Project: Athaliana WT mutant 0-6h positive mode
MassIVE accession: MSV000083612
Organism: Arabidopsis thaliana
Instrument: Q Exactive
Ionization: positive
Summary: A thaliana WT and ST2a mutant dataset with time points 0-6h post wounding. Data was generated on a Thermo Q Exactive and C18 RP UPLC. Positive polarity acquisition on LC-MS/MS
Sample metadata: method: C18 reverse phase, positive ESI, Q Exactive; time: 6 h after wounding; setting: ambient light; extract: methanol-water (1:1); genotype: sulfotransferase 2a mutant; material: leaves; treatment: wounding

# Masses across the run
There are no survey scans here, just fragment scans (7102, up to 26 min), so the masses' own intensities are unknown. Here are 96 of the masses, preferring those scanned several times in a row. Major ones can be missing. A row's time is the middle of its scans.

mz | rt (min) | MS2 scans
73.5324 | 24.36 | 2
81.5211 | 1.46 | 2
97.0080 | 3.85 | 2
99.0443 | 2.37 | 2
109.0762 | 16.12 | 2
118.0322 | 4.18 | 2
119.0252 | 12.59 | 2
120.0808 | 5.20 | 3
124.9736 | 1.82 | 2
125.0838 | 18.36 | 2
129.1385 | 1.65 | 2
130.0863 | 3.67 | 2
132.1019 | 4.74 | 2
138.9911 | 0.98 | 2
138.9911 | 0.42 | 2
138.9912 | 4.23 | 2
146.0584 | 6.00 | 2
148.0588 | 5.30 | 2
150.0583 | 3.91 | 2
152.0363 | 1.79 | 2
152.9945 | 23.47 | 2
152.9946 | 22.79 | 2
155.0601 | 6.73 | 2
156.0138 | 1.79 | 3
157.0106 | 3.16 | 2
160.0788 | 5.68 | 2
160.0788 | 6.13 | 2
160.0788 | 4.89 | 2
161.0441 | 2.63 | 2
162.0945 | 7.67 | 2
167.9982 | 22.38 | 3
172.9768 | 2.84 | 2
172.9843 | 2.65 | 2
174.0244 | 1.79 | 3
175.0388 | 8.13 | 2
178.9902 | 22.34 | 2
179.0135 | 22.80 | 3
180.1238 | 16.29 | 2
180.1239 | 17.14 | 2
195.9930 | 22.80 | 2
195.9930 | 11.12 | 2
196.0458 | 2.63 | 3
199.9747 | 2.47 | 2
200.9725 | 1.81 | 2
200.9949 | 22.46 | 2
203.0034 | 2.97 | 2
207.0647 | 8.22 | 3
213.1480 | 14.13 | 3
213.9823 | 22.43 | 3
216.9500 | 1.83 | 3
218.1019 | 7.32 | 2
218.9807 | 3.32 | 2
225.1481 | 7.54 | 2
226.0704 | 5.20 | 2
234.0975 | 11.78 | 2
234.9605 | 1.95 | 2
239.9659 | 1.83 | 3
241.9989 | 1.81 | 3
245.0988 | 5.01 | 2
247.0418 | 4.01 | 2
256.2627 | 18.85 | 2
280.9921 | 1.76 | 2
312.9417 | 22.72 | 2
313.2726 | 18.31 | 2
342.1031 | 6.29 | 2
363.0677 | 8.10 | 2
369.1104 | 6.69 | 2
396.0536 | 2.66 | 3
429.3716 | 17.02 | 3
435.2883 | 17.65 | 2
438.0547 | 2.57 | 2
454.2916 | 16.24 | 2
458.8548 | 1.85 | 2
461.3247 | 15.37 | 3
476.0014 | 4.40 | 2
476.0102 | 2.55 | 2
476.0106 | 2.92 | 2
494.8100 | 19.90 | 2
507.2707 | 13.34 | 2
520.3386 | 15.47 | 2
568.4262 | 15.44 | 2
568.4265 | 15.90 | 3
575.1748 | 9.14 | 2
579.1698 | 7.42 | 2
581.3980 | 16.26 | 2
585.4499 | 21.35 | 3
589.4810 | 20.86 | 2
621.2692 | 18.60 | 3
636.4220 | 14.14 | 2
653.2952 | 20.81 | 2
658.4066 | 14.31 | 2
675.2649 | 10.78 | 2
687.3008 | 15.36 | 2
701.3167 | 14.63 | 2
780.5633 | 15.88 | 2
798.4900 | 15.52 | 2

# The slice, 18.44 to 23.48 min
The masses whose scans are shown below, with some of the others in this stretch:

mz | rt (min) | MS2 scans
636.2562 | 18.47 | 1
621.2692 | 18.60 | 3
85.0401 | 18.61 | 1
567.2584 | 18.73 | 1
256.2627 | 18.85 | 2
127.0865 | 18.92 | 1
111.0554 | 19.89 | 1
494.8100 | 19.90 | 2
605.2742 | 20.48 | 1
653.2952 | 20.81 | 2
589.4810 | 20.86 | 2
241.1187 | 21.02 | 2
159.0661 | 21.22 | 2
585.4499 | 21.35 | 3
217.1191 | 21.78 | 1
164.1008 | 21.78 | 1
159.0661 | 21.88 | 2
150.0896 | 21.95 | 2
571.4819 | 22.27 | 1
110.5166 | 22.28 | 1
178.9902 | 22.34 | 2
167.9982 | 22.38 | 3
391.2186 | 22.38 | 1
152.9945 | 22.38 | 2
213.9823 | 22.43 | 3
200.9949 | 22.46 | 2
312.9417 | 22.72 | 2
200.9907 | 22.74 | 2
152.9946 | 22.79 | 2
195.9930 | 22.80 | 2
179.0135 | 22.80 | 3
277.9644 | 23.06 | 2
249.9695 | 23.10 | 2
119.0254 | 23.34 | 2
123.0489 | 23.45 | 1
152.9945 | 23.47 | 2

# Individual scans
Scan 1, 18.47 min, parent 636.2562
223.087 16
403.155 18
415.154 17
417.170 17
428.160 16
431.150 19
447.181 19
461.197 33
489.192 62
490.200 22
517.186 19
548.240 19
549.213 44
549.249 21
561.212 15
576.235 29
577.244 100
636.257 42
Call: Losses from the precursor: C6H10O4 to 490.200.

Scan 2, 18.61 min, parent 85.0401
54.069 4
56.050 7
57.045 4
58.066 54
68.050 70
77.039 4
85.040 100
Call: Fragments with one fitting formula: 57.045 C2H5N2+.

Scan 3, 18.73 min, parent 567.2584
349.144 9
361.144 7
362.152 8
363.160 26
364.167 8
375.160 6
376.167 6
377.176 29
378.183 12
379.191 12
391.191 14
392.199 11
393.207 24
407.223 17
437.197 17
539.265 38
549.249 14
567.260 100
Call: Tentative composition C33H35N4O5+.
Peaks:
349.144 C22H21O4+
361.144 C23H21O4+
362.152 C21H20N3O3+
363.160 C23H23O4+
364.167 C21H22N3O3+
375.160 C24H23O4+
376.167 C22H22N3O3+
377.176 C24H25O4+
378.183 C22H24N3O3+
379.191 C24H27O4+
391.191 C25H27O4+
392.199 C23H26N3O3+
393.207 C25H29O4+
407.223 C26H31O4+
437.197 C24H27N3O5+•
567.260 precursor

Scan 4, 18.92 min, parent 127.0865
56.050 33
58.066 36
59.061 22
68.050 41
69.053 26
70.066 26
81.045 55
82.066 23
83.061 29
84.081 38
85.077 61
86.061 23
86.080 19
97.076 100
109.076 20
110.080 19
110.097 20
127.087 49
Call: Ion C6H11N2O+, likely [M+H]+ of C6H10N2O; structure open.
Peaks:
56.050 C3H6N+
58.066 C3H8N+
59.061 C2H7N2+
68.050 C4H6N+
70.066 C4H8N+
81.045 C4H5N2+
82.066 C5H8N+
83.061 C4H7N2+
84.081 C5H10N+
85.077 C4H9N2+
86.061 C4H8NO+
97.076 C5H9N2+
109.076 C6H9N2+
127.087 precursor

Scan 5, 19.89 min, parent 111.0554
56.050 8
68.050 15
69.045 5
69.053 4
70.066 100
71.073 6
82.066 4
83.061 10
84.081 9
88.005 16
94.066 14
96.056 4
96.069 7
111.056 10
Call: Tentative composition C5H7N2O+. This ion alone may not settle the call.

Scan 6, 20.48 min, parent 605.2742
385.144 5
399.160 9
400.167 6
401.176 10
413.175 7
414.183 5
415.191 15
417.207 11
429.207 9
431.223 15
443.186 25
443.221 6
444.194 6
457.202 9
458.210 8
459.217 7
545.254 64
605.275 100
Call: Ion C36H37N4O5+, likely [M+H]+ of C36H36N4O5; structure open. Likely class: Tetrapyrroles and derivatives.
Peaks:
385.144 C25H21O4+
399.160 C26H23O4+
400.167 C24H22N3O3+
401.176 C26H25O4+
413.175 C27H25O4+
414.183 C25H24N3O3+
415.191 C27H27O4+
417.207 C27H29O4+
429.207 C28H29O4+
431.223 C28H31O4+
443.186 C28H27O5+
444.194 C26H26N3O4+
457.202 C29H29O5+
458.210 C27H28N3O4+
459.217 C29H31O5+
605.275 precursor

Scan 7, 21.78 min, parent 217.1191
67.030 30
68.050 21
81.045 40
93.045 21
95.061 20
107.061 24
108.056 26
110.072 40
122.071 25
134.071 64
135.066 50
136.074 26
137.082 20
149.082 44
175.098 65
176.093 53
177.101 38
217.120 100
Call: Tentative composition C10H13N6+.
Peaks:
67.030 C3H3N2+
68.050 C4H6N+
81.045 C4H5N2+
93.045 C5H5N2+
95.061 C5H7N2+
107.061 C6H7N2+
108.056 C5H6N3+
110.072 C5H8N3+
122.071 C6H8N3+
134.071 C7H8N3+
135.066 C6H7N4+
136.074 C6H8N4+•
137.082 C6H9N4+
149.082 C7H9N4+
175.098 C9H11N4+
176.093 C8H10N5+
177.101 C8H11N5+•
217.120 precursor

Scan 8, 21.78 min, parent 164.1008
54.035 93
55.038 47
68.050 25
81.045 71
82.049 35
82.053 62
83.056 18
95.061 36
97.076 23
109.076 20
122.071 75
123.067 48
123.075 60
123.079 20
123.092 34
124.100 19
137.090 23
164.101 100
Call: Ion formula C8H11N4+; adduct and structure open. The selected precursor is its M+1 isotope peak.

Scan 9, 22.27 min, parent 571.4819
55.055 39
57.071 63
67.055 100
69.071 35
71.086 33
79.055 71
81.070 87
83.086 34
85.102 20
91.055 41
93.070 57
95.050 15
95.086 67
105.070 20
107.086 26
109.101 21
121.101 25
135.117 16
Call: Fragments with one fitting formula: 135.117 C10H15+, 121.101 C9H13+, 109.101 C8H13+, 107.086 C8H11+, 105.070 C8H9+, 95.086 C7H11+, 95.050 C6H7O+, 93.070 C7H9+, 91.055 C7H7+, 85.102 C6H13+, 83.086 C6H11+, 81.070 C6H9+, 79.055 C6H7+, 71.086 C5H11+, 69.071 C5H9+, 67.055 C5H7+, 57.071 C4H9+, 55.055 C4H7+.

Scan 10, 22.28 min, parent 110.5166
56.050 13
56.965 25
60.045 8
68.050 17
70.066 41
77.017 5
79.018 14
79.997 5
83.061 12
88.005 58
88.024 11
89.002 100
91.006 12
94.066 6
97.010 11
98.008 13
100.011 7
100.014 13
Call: No confident match or formula.

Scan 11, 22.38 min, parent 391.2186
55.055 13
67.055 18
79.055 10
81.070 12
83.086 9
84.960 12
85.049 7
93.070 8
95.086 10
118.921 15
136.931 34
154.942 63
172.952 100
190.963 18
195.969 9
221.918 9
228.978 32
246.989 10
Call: Fragments with one fitting formula: 95.086 C7H11+, 93.070 C7H9+, 83.086 C6H11+, 81.070 C6H9+, 79.055 C6H7+, 67.055 C5H7+, 55.055 C4H7+.

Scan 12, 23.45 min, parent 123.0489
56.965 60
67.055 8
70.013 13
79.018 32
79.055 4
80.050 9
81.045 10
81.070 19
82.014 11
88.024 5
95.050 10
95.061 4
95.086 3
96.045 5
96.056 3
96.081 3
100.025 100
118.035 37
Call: Not annotated.

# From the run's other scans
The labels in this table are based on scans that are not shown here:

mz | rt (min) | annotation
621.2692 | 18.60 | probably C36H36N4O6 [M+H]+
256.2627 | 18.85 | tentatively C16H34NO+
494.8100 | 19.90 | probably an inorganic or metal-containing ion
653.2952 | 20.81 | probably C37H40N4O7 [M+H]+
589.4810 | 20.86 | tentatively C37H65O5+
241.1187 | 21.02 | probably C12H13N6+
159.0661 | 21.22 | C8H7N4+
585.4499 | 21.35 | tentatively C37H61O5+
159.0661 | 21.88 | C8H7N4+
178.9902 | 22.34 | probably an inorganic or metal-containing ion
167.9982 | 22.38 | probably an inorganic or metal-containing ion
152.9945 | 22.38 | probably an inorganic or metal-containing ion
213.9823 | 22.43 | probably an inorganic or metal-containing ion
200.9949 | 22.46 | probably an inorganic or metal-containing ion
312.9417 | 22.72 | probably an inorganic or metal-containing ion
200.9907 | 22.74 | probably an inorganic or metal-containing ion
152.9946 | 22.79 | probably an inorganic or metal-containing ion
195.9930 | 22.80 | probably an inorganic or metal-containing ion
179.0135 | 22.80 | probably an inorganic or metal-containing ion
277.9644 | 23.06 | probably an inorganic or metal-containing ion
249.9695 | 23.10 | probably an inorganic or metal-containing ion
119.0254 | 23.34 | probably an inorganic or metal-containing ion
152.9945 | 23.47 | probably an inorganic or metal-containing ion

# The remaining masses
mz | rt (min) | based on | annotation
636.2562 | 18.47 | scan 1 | unassigned
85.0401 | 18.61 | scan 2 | unassigned
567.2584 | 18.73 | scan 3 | tentatively C33H35N4O5+
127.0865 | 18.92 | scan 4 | probably C6H10N2O [M+H]+
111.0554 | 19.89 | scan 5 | tentatively C5H7N2O+
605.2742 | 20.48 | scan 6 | probably C36H36N4O5 [M+H]+
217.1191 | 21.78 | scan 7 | tentatively C10H13N6+
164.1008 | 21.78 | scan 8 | perhaps an isotope peak of C8H11N4+
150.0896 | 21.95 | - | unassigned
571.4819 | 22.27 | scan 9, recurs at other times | unassigned (perhaps background, or a peak's tail)
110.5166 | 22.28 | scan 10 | unassigned
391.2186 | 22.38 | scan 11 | unassigned
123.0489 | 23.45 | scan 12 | unassigned